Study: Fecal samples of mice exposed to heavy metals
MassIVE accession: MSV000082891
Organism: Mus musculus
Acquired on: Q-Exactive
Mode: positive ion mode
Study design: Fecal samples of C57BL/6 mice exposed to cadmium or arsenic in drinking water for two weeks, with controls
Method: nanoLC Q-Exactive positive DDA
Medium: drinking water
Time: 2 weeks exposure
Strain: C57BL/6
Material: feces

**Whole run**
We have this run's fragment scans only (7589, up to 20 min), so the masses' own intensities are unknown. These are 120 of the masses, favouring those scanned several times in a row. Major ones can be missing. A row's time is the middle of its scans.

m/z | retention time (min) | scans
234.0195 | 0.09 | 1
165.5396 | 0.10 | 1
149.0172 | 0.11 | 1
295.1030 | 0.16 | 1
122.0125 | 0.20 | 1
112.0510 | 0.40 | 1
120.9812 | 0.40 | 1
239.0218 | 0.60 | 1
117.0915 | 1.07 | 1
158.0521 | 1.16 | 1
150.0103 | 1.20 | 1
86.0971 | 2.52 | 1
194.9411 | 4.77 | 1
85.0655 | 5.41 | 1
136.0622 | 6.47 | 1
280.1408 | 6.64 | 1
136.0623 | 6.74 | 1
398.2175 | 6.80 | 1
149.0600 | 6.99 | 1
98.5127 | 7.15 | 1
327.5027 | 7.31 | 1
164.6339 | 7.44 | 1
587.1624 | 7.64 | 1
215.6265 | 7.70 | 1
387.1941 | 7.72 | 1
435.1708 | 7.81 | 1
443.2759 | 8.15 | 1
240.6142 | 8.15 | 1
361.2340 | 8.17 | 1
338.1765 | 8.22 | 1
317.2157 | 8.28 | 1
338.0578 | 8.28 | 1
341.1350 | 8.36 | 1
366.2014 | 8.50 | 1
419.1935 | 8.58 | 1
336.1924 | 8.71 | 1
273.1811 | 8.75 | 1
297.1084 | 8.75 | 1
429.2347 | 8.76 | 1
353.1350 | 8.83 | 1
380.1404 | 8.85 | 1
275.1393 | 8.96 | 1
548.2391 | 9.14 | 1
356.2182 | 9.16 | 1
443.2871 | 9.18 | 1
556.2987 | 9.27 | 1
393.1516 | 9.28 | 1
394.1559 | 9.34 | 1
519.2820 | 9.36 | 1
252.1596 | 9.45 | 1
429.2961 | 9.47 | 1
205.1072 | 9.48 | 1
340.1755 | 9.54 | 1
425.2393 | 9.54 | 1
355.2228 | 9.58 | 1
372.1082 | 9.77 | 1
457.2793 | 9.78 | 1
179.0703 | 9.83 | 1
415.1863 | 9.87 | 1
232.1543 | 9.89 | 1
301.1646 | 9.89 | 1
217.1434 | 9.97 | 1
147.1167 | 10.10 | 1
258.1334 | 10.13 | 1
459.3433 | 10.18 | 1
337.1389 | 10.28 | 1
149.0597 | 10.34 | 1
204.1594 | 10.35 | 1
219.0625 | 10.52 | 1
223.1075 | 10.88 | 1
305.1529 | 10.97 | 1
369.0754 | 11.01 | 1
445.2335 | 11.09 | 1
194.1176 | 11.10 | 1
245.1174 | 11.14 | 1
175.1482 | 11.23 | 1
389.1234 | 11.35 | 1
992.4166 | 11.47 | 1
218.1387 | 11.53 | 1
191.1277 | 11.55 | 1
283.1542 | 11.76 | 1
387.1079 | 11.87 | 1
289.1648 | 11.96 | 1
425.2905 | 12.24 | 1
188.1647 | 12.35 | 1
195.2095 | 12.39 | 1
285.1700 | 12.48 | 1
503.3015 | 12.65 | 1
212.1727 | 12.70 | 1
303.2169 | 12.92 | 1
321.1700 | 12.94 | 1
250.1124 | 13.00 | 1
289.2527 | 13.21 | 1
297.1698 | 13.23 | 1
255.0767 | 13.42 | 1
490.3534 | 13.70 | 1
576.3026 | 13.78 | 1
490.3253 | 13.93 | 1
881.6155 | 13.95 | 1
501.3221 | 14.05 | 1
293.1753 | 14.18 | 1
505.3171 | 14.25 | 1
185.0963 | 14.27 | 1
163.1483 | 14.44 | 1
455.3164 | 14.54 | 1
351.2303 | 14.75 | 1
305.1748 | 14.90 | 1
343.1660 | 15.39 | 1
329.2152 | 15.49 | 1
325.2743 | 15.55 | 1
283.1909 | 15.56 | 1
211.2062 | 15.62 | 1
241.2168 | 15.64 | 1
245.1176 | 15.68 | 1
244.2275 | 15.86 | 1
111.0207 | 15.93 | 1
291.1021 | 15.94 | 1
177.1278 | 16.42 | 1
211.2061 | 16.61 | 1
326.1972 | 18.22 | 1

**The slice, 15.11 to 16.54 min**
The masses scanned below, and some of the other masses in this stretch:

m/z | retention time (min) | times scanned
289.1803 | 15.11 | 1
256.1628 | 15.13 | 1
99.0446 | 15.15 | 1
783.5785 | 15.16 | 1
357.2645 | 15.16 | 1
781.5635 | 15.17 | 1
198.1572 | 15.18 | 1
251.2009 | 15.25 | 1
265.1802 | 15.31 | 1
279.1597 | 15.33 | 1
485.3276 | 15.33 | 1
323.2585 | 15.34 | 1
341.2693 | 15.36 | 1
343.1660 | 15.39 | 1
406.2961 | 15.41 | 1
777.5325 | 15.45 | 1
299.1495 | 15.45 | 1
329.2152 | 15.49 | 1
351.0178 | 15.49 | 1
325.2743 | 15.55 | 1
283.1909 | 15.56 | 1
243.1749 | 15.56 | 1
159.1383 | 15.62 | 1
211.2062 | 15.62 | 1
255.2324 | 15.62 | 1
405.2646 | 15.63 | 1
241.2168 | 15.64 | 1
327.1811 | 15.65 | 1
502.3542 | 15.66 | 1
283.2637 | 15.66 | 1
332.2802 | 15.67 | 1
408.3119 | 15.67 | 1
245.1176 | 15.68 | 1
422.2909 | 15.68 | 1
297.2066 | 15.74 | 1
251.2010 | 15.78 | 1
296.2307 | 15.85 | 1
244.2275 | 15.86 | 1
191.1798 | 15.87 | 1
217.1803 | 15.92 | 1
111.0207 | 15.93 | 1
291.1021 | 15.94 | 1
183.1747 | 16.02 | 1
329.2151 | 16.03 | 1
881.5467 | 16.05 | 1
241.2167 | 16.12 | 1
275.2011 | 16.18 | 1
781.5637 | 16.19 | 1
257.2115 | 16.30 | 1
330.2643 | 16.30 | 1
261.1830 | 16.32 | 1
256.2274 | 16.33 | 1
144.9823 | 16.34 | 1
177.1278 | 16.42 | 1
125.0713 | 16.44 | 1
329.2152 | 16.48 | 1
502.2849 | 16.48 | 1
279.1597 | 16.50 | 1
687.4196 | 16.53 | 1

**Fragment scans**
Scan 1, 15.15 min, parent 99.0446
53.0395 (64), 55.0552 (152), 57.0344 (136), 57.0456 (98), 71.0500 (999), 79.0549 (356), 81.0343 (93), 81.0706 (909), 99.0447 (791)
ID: Ion formula C5H7O2+; adduct and structure open. Confidence 1.00.
Peak formulas, by exact mass:
m/z 99.0447 C5H7O2+ precursor
m/z 81.0343 C5H5O+ (loss of H2O)
m/z 71.0500 C4H7O+ (loss of CO)
m/z 57.0344 C3H5O+ (loss of C2H2O)
m/z 55.0552 C4H7+ (loss of CO2)
m/z 53.0395 C4H5+ (loss of CH2O2)

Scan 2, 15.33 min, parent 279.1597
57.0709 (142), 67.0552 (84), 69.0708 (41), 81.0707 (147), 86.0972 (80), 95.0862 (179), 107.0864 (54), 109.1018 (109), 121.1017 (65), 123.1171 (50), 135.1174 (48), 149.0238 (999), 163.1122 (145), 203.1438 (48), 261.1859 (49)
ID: Tentative: Dibutyl phthalate (C16H22O4, [M+H]+), CCCCOC(=O)c1ccccc1C(=O)OCCCC, or a close isomer.
Peak formulas, by exact mass:
m/z 149.0238 C8H5O3+ (loss of C8H18O)
m/z 135.1174 C10H15+ (loss of C6H8O4)
m/z 123.1171 C9H15+ (loss of C7H8O4)
m/z 121.1017 C9H13+ (loss of C7H10O4)
m/z 109.1018 C8H13+ (loss of C8H10O4)
m/z 95.0862 C7H11+ (loss of C9H12O4)
m/z 81.0707 C6H9+ (loss of C10H14O4)
m/z 69.0708 C5H9+
m/z 67.0552 C5H7+

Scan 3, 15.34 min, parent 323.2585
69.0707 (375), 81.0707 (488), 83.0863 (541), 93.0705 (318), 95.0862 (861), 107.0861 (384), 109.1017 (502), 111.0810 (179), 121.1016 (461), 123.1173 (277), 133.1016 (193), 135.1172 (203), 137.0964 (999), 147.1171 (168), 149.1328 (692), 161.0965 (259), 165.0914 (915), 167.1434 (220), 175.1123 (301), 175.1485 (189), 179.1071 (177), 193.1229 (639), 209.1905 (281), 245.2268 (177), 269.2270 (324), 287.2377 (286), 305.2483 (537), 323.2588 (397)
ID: Ion formula C20H35O3+; adduct and structure open. Confidence 1.00.
Peak formulas, by exact mass:
m/z 323.2588 C20H35O3+ precursor
m/z 305.2483 C20H33O2+ (loss of H2O)
m/z 287.2377 C20H31O+ (loss of 2 H2O)
m/z 269.2270 C20H29+ (loss of 3 H2O)
m/z 245.2268 C18H29+ (loss of C2H6O3)
m/z 209.1905 C14H25O+ (loss of C6H10O2)
m/z 193.1229 C12H17O2+ (loss of C8H18O)
m/z 179.1071 C11H15O2+ (loss of C9H20O)
m/z 175.1485 C13H19+ (loss of C7H16O3)
m/z 175.1123 C12H15O+
m/z 167.1434 C11H19O+ (loss of C9H16O2)
m/z 165.0914 C10H13O2+ (loss of C10H22O)
m/z 161.0965 C11H13O+
m/z 149.1328 C11H17+ (loss of C9H18O3)
m/z 147.1171 C11H15+ (loss of C9H20O3)
m/z 137.0964 C9H13O+ (loss of C11H22O2)
m/z 135.1172 C10H15+ (loss of C10H20O3)
m/z 133.1016 C10H13+ (loss of C10H22O3)
m/z 123.1173 C9H15+
m/z 121.1016 C9H13+
m/z 111.0810 C7H11O+
m/z 109.1017 C8H13+
m/z 107.0861 C8H11+
m/z 95.0862 C7H11+
m/z 93.0705 C7H9+
m/z 83.0863 C6H11+
m/z 81.0707 C6H9+
m/z 69.0707 C5H9+

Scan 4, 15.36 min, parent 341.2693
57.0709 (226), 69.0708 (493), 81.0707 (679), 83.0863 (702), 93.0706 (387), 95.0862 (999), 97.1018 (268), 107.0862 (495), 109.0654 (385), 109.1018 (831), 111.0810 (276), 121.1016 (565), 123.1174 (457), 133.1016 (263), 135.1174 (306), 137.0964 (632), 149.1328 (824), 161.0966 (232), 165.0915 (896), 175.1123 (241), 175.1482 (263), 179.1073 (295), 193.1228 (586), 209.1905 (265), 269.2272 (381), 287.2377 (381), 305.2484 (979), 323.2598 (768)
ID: Ion C20H37O4+, likely [M+H]+ of C20H36O4; structure open. Confidence 0.82.
Peak formulas, by exact mass:
m/z 323.2598 C20H35O3+ (loss of H2O)
m/z 305.2484 C20H33O2+ (loss of 2 H2O)
m/z 287.2377 C20H31O+ (loss of 3 H2O)
m/z 269.2272 C20H29+
m/z 209.1905 C14H25O+ (loss of C6H12O3)
m/z 179.1073 C11H15O2+
m/z 175.1482 C13H19+
m/z 175.1123 C12H15O+
m/z 165.0915 C10H13O2+
m/z 161.0966 C11H13O+
m/z 149.1328 C11H17+ (loss of C9H20O4)
m/z 137.0964 C9H13O+
m/z 135.1174 C10H15+
m/z 133.1016 C10H13+
m/z 123.1174 C9H15+
m/z 121.1016 C9H13+
m/z 111.0810 C7H11O+
m/z 109.1018 C8H13+
m/z 109.0654 C7H9O+
m/z 107.0862 C8H11+
m/z 97.1018 C7H13+
m/z 95.0862 C7H11+
m/z 93.0706 C7H9+
m/z 83.0863 C6H11+
m/z 81.0707 C6H9+
m/z 69.0708 C5H9+
m/z 57.0709 C4H9+

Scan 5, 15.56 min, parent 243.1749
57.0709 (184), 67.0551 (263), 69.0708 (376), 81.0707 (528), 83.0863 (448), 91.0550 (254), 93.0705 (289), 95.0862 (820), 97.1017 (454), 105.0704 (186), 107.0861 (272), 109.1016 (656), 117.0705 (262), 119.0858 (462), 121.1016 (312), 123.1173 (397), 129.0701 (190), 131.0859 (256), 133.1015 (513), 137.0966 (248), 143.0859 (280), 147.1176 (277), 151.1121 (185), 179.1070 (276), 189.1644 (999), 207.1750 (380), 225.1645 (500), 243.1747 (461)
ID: Ion formula C17H23O+; adduct and structure open. Confidence 0.99.
Peak formulas, by exact mass:
m/z 243.1747 C17H23O+ precursor
m/z 225.1645 C17H21+ (loss of H2O)
m/z 189.1644 C14H21+ (loss of C3H2O)
m/z 151.1121 C10H15O+ (loss of C7H8)
m/z 147.1176 C11H15+ (loss of C6H8O)
m/z 143.0859 C11H11+ (loss of C6H12O)
m/z 137.0966 C9H13O+ (loss of C8H10)
m/z 133.1015 C10H13+ (loss of C7H10O)
m/z 131.0859 C10H11+ (loss of C7H12O)
m/z 129.0701 C10H9+ (loss of C7H14O)
m/z 123.1173 C9H15+ (loss of C8H8O)
m/z 121.1016 C9H13+ (loss of C8H10O)
m/z 119.0858 C9H11+ (loss of C8H12O)
m/z 117.0705 C9H9+ (loss of C8H14O)
m/z 109.1016 C8H13+ (loss of C9H10O)
m/z 107.0861 C8H11+ (loss of C9H12O)
m/z 105.0704 C8H9+ (loss of C9H14O)
m/z 97.1017 C7H13+ (loss of C10H10O)
m/z 95.0862 C7H11+ (loss of C10H12O)
m/z 93.0705 C7H9+ (loss of C10H14O)
m/z 91.0550 C7H7+ (loss of C10H16O)
m/z 83.0863 C6H11+ (loss of C11H12O)
m/z 81.0707 C6H9+ (loss of C11H14O)
m/z 69.0708 C5H9+ (loss of C12H14O)
m/z 67.0551 C5H7+ (loss of C12H16O)
m/z 57.0709 C4H9+ (loss of C13H14O)

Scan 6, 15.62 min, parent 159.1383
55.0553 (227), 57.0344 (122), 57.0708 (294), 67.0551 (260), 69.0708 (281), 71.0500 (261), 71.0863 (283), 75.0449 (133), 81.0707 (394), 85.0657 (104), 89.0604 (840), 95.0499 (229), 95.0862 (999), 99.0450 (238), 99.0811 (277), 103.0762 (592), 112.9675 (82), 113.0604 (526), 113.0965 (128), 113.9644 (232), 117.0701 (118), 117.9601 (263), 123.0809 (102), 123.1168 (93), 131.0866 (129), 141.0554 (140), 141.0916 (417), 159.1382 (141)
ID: Ion C9H19O2+, likely [M+H]+ of C9H18O2; structure open. Confidence 0.98.
Chance of each structure for C9H18O2 [M+H]+:
Perlargonic acid, CCCCCCCCC(=O)O (0.15)
7-methyloctanoic acid, CC(C)CCCCCC(=O)O (0.14)
6-methyloctanoic acid, CCC(C)CCCCC(=O)O (0.08)
4-Methyl-octanoic Acid, CCCCC(C)CCC(=O)O (0.07)
other (0.56)
Peak formulas, by exact mass:
m/z 159.1382 C9H19O2+ precursor
m/z 123.1168 C9H15+ (loss of 2 H2O)
m/z 113.0965 C7H13O+ (loss of C2H6O)
m/z 103.0762 C5H11O2+ (loss of C4H8)
m/z 99.0811 C6H11O+ (loss of C3H8O)
m/z 95.0862 C7H11+
m/z 85.0657 C5H9O+ (loss of C4H10O)
m/z 81.0707 C6H9+
m/z 75.0449 C3H7O2+ (loss of C6H12)
m/z 71.0863 C5H11+ (loss of C4H8O2)
m/z 71.0500 C4H7O+ (loss of C5H12O)
m/z 69.0708 C5H9+ (loss of C4H10O2)
m/z 67.0551 C5H7+
m/z 57.0708 C4H9+ (loss of C5H10O2)
m/z 57.0344 C3H5O+ (loss of C6H14O)
m/z 55.0553 C4H7+ (loss of C5H12O2)

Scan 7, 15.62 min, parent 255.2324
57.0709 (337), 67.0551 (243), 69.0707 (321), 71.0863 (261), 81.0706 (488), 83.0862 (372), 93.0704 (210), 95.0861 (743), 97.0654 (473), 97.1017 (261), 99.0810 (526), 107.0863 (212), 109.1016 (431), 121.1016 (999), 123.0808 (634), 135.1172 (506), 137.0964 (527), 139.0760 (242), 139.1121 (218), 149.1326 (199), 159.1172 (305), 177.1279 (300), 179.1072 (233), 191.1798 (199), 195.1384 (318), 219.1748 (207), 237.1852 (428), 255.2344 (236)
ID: Ion formula C16H31O2+; adduct and structure open. Confidence 1.00.
Peak formulas, by exact mass:
m/z 255.2344 C16H31O2+ precursor
m/z 191.1798 C14H23+
m/z 139.1121 C9H15O+ (loss of C7H16O)
m/z 137.0964 C9H13O+
m/z 135.1172 C10H15+
m/z 123.0808 C8H11O+
m/z 121.1016 C9H13+
m/z 109.1016 C8H13+ (loss of C8H18O2)
m/z 107.0863 C8H11+
m/z 99.0810 C6H11O+ (loss of C10H20O)
m/z 97.1017 C7H13+ (loss of C9H18O2)
m/z 97.0654 C6H9O+ (loss of C10H22O)
m/z 95.0861 C7H11+ (loss of C9H20O2)
m/z 93.0704 C7H9+
m/z 83.0862 C6H11+ (loss of C10H20O2)
m/z 81.0706 C6H9+ (loss of C10H22O2)
m/z 71.0863 C5H11+ (loss of C11H20O2)
m/z 69.0707 C5H9+ (loss of C11H22O2)
m/z 67.0551 C5H7+ (loss of C11H24O2)
m/z 57.0709 C4H9+ (loss of C12H22O2)

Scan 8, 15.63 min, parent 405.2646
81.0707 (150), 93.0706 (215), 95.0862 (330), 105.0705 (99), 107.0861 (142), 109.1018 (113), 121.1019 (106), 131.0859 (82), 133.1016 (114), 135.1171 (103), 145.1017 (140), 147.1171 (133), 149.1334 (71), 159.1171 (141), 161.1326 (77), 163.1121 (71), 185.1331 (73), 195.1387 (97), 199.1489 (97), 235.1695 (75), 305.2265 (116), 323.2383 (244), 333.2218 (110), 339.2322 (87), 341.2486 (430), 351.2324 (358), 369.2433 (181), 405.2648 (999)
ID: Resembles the [M+H]+ spectrum of 7alpha-hydroxy-3-oxochol-4-en-24-oic Acid (CC(CCC(=O)O)C1CCC2C3C(O)C=C4CC(=O)CCC4(C)C3CCC12C, m/z 389.2686); the precursor differs by +O. Likely C24H36O5, observed as [M+H]+. Treat the relationship as a lead only.
Peak formulas, by exact mass:
m/z 405.2648 C24H37O5+ precursor
m/z 369.2433 C24H33O3+ (loss of 2 H2O)
m/z 351.2324 C24H31O2+ (loss of 3 H2O)
m/z 341.2486 C23H33O2+ (loss of CH2O2 + H2O)
m/z 333.2218 C24H29O+
m/z 195.1387 C12H19O2+
m/z 185.1331 C14H17+
m/z 163.1121 C11H15O+
m/z 161.1326 C12H17+
m/z 159.1171 C12H15+
m/z 149.1334 C11H17+
m/z 147.1171 C11H15+
m/z 145.1017 C11H13+
m/z 135.1171 C10H15+
m/z 133.1016 C10H13+
m/z 131.0859 C10H11+
m/z 121.1019 C9H13+
m/z 109.1018 C8H13+
m/z 107.0861 C8H11+
m/z 105.0705 C8H9+
m/z 95.0862 C7H11+
m/z 93.0706 C7H9+
m/z 81.0707 C6H9+

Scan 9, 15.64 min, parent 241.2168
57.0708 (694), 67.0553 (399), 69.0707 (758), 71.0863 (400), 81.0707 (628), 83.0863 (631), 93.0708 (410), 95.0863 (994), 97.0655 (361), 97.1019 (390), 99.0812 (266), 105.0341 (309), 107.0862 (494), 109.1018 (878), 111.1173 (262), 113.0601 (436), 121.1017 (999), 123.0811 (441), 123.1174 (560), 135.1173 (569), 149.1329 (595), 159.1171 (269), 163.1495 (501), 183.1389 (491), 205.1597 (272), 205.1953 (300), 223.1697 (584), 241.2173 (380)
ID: Level 3: related to FA 18:1, with -C3H6 (-42.0470 Da). Likely C15H28O2, observed as [M+H]+. Suggests C3H6 fewer (shorter chain). The formula is firmer than the structure.
Peak formulas, by exact mass:
m/z 241.2173 C15H29O2+ precursor
m/z 205.1953 C15H25+ (loss of 2 H2O)
m/z 163.1495 C12H19+
m/z 123.1174 C9H15+ (loss of C6H14O2)
m/z 121.1017 C9H13+
m/z 111.1173 C8H15+ (loss of C7H14O2)
m/z 109.1018 C8H13+ (loss of C7H16O2)
m/z 107.0862 C8H11+
m/z 99.0812 C6H11O+ (loss of C9H18O)
m/z 97.1019 C7H13+ (loss of C8H16O2)
m/z 97.0655 C6H9O+ (loss of C9H20O)
m/z 95.0863 C7H11+ (loss of C8H18O2)
m/z 93.0708 C7H9+
m/z 83.0863 C6H11+ (loss of C9H18O2)
m/z 81.0707 C6H9+ (loss of C9H20O2)
m/z 71.0863 C5H11+ (loss of C10H18O2)
m/z 69.0707 C5H9+ (loss of C10H20O2)
m/z 67.0553 C5H7+ (loss of C10H22O2)
m/z 57.0708 C4H9+ (loss of C11H20O2)

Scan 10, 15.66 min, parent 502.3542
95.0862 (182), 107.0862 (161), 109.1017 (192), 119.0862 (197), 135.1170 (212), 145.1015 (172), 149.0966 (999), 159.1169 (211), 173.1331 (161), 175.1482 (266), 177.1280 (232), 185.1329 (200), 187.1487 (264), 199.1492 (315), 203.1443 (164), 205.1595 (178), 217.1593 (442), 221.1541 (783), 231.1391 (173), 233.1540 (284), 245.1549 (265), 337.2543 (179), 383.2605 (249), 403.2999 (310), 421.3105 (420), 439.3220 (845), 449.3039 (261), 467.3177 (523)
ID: Ion formula C30H48NO5+; adduct and structure open. Confidence 0.96.
Peak formulas, by exact mass:
m/z 467.3177 C30H43O4+ (loss of H2O + NH3)
m/z 439.3220 C29H43O3+ (loss of CH5NO2)
m/z 421.3105 C29H41O2+
m/z 403.2999 C29H39O+
m/z 383.2605 C25H35O3+ (loss of C5H13NO2)
m/z 337.2543 C24H33O+ (loss of C6H15NO4)
m/z 245.1549 C16H21O2+
m/z 233.1540 C15H21O2+
m/z 231.1391 C15H19O2+
m/z 221.1541 C14H21O2+
m/z 217.1593 C15H21O+
m/z 205.1595 C14H21O+
m/z 203.1443 C14H19O+
m/z 199.1492 C15H19+
m/z 187.1487 C14H19+
m/z 185.1329 C14H17+
m/z 177.1280 C12H17O+
m/z 175.1482 C13H19+
m/z 173.1331 C13H17+
m/z 159.1169 C12H15+
m/z 149.0966 C10H13O+
m/z 145.1015 C11H13+
m/z 135.1170 C10H15+
m/z 119.0862 C9H11+
m/z 109.1017 C8H13+
m/z 107.0862 C8H11+
m/z 95.0862 C7H11+

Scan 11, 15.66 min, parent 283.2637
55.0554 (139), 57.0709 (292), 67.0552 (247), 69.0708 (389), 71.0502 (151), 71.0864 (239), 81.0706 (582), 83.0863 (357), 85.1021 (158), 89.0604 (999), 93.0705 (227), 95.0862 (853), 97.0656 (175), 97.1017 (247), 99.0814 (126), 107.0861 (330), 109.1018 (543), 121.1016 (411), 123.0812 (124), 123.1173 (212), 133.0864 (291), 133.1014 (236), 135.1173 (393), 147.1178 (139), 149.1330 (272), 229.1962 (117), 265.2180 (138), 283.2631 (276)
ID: Ion C18H35O2+, likely [M+H]+ of C18H34O2; structure open. Confidence 0.80.
Peak formulas, by exact mass:
m/z 283.2631 C18H35O2+ precursor
m/z 149.1330 C11H17+
m/z 147.1178 C11H15+
m/z 135.1173 C10H15+
m/z 133.1014 C10H13+
m/z 123.1173 C9H15+ (loss of C9H20O2)
m/z 123.0812 C8H11O+
m/z 121.1016 C9H13+
m/z 109.1018 C8H13+ (loss of C10H22O2)
m/z 107.0861 C8H11+
m/z 99.0814 C6H11O+ (loss of C12H24O)
m/z 97.1017 C7H13+ (loss of C11H22O2)
m/z 97.0656 C6H9O+ (loss of C12H26O)
m/z 95.0862 C7H11+ (loss of C11H24O2)
m/z 93.0705 C7H9+
m/z 85.1021 C6H13+ (loss of C12H22O2)
m/z 83.0863 C6H11+
m/z 81.0706 C6H9+
m/z 71.0864 C5H11+
m/z 71.0502 C4H7O+
m/z 69.0708 C5H9+
m/z 67.0552 C5H7+
m/z 57.0709 C4H9+
m/z 55.0554 C4H7+

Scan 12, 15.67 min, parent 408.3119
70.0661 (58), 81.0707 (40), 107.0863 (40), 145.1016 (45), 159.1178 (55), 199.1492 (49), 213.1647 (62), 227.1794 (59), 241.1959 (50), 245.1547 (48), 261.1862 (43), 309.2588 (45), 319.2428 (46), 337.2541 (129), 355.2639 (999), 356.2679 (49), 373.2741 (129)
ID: Ion formula C24H42NO4+; adduct and structure open. Confidence 1.00.
Peak formulas, by exact mass:
m/z 373.2741 C24H37O3+ (loss of H2O + NH3)
m/z 355.2639 C24H35O2+ (loss of 2 H2O + NH3)
m/z 337.2541 C24H33O+
m/z 319.2428 C24H31+
m/z 309.2588 C23H33+
m/z 261.1862 C17H25O2+ (loss of C7H17NO2)
m/z 213.1647 C16H21+
m/z 199.1492 C15H19+
m/z 159.1178 C12H15+
m/z 145.1016 C11H13+
m/z 107.0863 C8H11+
m/z 81.0707 C6H9+

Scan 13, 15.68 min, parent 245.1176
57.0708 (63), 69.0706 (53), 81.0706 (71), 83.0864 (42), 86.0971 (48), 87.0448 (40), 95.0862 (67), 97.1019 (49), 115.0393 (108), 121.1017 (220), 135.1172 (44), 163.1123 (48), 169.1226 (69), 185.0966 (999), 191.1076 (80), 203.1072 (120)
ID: Ion formula C15H17O3+; adduct and structure open. Confidence 1.00.
Peak formulas, by exact mass:
m/z 203.1072 C13H15O2+ (loss of C2H2O)
m/z 191.1076 C12H15O2+ (loss of C3H2O)
m/z 185.0966 C13H13O+ (loss of C2H4O2)
m/z 163.1123 C11H15O+ (loss of C4H2O2)
m/z 121.1017 C9H13+ (loss of C6H4O3)
m/z 115.0393 C5H7O3+ (loss of C10H10)
m/z 97.1019 C7H13+ (loss of C8H4O3)
m/z 95.0862 C7H11+ (loss of C8H6O3)
m/z 87.0448 C4H7O2+ (loss of C11H10O)
m/z 83.0864 C6H11+ (loss of C9H6O3)
m/z 81.0706 C6H9+ (loss of C9H8O3)
m/z 69.0706 C5H9+ (loss of C10H8O3)
m/z 57.0708 C4H9+ (loss of C11H8O3)

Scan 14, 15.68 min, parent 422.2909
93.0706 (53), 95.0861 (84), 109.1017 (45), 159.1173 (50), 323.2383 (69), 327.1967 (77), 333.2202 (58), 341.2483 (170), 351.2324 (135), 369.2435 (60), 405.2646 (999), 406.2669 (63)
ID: Ion C24H40NO5+, likely [M+NH4]+ of C24H36O5; structure open. Confidence 0.95. Class: Steroids and steroid derivatives.
Peak formulas, by exact mass:
m/z 405.2646 C24H37O5+ (loss of NH3)
m/z 369.2435 C24H33O3+ (loss of 2 H2O + NH3)
m/z 351.2324 C24H31O2+
m/z 341.2483 C23H33O2+
m/z 327.1967 C21H27O3+
m/z 323.2383 C23H31O+
m/z 159.1173 C12H15+
m/z 109.1017 C8H13+
m/z 95.0861 C7H11+
m/z 93.0706 C7H9+

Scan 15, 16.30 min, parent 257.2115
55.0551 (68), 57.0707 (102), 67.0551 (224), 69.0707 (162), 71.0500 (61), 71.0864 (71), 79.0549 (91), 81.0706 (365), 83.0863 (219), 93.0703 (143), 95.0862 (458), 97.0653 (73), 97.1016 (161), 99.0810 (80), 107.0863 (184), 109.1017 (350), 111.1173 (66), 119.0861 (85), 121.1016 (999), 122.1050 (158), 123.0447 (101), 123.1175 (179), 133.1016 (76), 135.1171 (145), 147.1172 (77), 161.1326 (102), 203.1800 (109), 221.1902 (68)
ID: Level 3: related to FA 18:1;O2, with -C3H6O (-58.0419 Da). Formula C15H28O3, [M+H]+. The formula is firmer than the structure.
Peak formulas, by exact mass:
m/z 221.1902 C15H25O+ (loss of 2 H2O)
m/z 203.1800 C15H23+ (loss of 3 H2O)
m/z 135.1171 C10H15+
m/z 123.1175 C9H15+ (loss of C6H14O3)
m/z 121.1016 C9H13+
m/z 119.0861 C9H11+
m/z 109.1017 C8H13+ (loss of C7H16O3)
m/z 107.0863 C8H11+
m/z 97.1016 C7H13+ (loss of C8H16O3)
m/z 97.0653 C6H9O+ (loss of C9H20O2)
m/z 95.0862 C7H11+ (loss of C8H18O3)
m/z 93.0703 C7H9+
m/z 83.0863 C6H11+ (loss of C9H18O3)
m/z 81.0706 C6H9+ (loss of C9H20O3)
m/z 79.0549 C6H7+
m/z 71.0864 C5H11+ (loss of C10H18O3)
m/z 71.0500 C4H7O+ (loss of C11H22O2)
m/z 69.0707 C5H9+ (loss of C10H20O3)
m/z 67.0551 C5H7+ (loss of C10H22O3)
m/z 57.0707 C4H9+
m/z 55.0551 C4H7+

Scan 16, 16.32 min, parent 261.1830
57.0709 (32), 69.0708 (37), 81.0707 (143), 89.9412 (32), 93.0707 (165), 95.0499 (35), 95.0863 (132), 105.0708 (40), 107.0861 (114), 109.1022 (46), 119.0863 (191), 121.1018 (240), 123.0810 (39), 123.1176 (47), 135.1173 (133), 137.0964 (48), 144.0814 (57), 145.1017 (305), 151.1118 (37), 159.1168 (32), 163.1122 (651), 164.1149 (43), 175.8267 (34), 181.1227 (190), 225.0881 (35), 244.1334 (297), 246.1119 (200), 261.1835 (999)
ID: Ion formula C15H26NaO2+; adduct and structure open. Another ion of the same compound would help confirm this. Confidence 0.94.
Peak formulas, by exact mass:
m/z 261.1835 C15H26NaO2+ precursor
m/z 181.1227 C11H17O2+ (loss of C4H9Na)
m/z 163.1122 C11H15O+
m/z 159.1168 C12H15+
m/z 151.1118 C10H15O+ (loss of C5H11NaO)
m/z 137.0964 C9H13O+ (loss of C6H13NaO)
m/z 135.1173 C10H15+ (loss of C5H11NaO2)
m/z 123.1176 C9H15+ (loss of C6H11NaO2)
m/z 123.0810 C8H11O+ (loss of C7H15NaO)
m/z 121.1018 C9H13+ (loss of C6H13NaO2)
m/z 119.0863 C9H11+
m/z 109.1022 C8H13+ (loss of C7H13NaO2)
m/z 107.0861 C8H11+ (loss of C7H15NaO2)
m/z 105.0708 C8H9+
m/z 95.0863 C7H11+ (loss of C8H15NaO2)
m/z 95.0499 C6H7O+ (loss of C9H19NaO)
m/z 93.0707 C7H9+ (loss of C8H17NaO2)
m/z 81.0707 C6H9+ (loss of C9H17NaO2)
m/z 69.0708 C5H9+ (loss of C10H17NaO2)
m/z 57.0709 C4H9+

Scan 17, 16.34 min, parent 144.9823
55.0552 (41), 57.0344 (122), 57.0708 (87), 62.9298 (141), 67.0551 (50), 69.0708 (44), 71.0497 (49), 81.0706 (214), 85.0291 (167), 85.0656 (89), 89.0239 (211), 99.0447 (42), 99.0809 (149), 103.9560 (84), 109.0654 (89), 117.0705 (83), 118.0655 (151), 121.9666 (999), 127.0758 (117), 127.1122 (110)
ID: No confident formula. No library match.

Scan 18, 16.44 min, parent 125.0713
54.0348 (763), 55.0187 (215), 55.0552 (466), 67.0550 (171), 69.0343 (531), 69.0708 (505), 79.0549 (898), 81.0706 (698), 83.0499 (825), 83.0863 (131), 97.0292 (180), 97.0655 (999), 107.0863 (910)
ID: Ion C6H9N2O+, likely [M+H]+ of C6H8N2O; structure open.

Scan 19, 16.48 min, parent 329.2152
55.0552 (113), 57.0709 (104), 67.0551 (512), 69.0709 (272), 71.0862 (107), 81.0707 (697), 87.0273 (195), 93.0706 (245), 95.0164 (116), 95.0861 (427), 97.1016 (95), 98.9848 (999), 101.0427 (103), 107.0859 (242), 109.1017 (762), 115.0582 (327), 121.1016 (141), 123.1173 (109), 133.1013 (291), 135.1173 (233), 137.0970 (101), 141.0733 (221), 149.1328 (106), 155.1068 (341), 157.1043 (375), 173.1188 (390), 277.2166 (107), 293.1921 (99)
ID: Small ions: 173.1188 C9H17O3+, 149.1328 C11H17+, 137.0970 C9H13O+, 135.1173 C10H15+, 123.1173 C9H15+, 121.1016 C9H13+, 109.1017 C8H13+, 107.0859 C8H11+, 97.1016 C7H13+, 95.0861 C7H11+, 93.0706 C7H9+, 81.0707 C6H9+, 71.0862 C5H11+, 69.0709 C5H9+, 67.0551 C5H7+, 57.0709 C4H9+, 55.0552 C4H7+. No confident formula. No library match.

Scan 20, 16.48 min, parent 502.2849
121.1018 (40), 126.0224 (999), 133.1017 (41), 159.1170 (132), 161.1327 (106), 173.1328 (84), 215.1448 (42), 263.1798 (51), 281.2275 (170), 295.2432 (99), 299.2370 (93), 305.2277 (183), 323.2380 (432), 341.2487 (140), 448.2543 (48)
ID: Ion C25H44NO7S+, likely [M+H]+ of C25H43NO7S; structure open. Confidence 0.97.
Chance of each structure for C25H43NO7S [M+H]+:
CC(CC(=O)NCCS(=O)(=O)O)C1CCC2C3C(O)C(O)C4CC(O)CCC4(C)C3CCC12C (in silico) (0.12)
other (0.88)
Peak formulas, by exact mass:
m/z 448.2543 C25H38NO4S+ (loss of 3 H2O)
m/z 341.2487 C23H33O2+
m/z 323.2380 C23H31O+
m/z 305.2277 C23H29+
m/z 299.2370 C21H31O+
m/z 295.2432 C22H31+
m/z 263.1798 C20H23+
m/z 215.1448 C15H19O+
m/z 173.1328 C13H17+
m/z 161.1327 C12H17+
m/z 159.1170 C12H15+
m/z 133.1017 C10H13+
m/z 126.0224 C2H8NO3S+
m/z 121.1018 C9H13+

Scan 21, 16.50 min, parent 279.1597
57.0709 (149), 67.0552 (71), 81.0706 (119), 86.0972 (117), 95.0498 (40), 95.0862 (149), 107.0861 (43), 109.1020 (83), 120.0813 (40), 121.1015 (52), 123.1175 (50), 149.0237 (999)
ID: Small ions: 121.1015 C9H13+, 109.1020 C8H13+, 95.0862 C7H11+, 86.0972 C5H12N+, 81.0706 C6H9+, 67.0552 C5H7+, 57.0709 C4H9+. No confident formula. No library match.

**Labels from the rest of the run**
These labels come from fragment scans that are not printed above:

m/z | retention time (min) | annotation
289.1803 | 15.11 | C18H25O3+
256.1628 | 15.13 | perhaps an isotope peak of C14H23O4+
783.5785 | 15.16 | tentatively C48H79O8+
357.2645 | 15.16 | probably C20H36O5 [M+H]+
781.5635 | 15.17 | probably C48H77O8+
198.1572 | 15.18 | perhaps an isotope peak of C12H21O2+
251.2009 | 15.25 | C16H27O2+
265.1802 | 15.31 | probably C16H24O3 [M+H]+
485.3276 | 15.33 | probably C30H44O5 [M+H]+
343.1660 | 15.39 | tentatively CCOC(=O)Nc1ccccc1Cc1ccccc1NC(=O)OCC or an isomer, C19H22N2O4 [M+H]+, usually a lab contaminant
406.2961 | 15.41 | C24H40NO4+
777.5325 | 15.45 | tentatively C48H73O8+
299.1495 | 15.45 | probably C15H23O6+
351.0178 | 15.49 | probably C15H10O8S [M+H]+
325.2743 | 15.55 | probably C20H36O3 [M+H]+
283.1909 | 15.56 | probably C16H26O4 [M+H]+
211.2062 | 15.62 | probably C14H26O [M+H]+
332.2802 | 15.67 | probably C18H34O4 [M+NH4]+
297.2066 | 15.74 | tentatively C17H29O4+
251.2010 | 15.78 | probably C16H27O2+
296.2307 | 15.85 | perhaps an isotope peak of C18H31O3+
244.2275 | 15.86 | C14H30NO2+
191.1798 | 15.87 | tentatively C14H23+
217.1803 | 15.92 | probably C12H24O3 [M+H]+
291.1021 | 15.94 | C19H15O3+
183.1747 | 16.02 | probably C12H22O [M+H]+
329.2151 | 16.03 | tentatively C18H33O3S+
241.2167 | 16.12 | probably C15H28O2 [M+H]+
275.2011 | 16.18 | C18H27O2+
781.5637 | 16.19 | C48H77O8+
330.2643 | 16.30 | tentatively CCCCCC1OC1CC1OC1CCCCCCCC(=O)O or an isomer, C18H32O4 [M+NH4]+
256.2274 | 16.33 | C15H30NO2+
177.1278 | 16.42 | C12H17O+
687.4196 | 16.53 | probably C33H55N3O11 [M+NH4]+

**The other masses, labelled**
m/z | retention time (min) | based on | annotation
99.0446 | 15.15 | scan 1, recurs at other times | C5H7O2+ (perhaps background, or a peak's tail)
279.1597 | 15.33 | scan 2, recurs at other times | tentatively Dibutyl phthalate or an isomer, C16H22O4 [M+H]+, usually a lab contaminant (perhaps background, or a peak's tail)
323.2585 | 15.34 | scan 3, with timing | probably [M+H-H2O]+ of the molecule that gives 341.2693 (C20H36O4)
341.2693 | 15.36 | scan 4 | probably C20H36O4 [M+H]+
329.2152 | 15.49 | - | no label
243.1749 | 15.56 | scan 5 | C17H23O+
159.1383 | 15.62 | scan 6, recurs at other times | probably C9H18O2 [M+H]+ (perhaps background, or a peak's tail)
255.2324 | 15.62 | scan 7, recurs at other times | C16H31O2+ (perhaps background, or a peak's tail)
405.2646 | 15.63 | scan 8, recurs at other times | probably C24H36O5 [M+H]+ (perhaps background, or a peak's tail)
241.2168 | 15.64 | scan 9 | probably C15H28O2 [M+H]+
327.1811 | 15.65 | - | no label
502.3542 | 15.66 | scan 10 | C30H48NO5+
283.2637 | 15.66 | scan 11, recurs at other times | probably C18H34O2 [M+H]+ (perhaps background, or a peak's tail)
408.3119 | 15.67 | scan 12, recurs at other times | C24H42NO4+ (perhaps background, or a peak's tail)
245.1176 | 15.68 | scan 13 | C15H17O3+
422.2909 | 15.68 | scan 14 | probably C24H36O5 [M+NH4]+
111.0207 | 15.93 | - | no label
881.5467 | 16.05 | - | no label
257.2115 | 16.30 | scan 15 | probably C15H28O3 [M+H]+
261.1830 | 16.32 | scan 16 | probably C15H26NaO2+
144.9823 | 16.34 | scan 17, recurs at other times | no label (perhaps background, or a peak's tail)
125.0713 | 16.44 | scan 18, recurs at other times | probably C6H8N2O [M+H]+ (perhaps background, or a peak's tail)
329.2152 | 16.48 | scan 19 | no label
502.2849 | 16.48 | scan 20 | probably C25H43NO7S [M+H]+
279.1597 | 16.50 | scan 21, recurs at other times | no label (perhaps background, or a peak's tail)

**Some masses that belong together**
- At 15.36 min, 2 masses probably come from one molecule, C20H36O4: 341.2693 [M+H]+ and 323.2585 [M+H-H2O]+.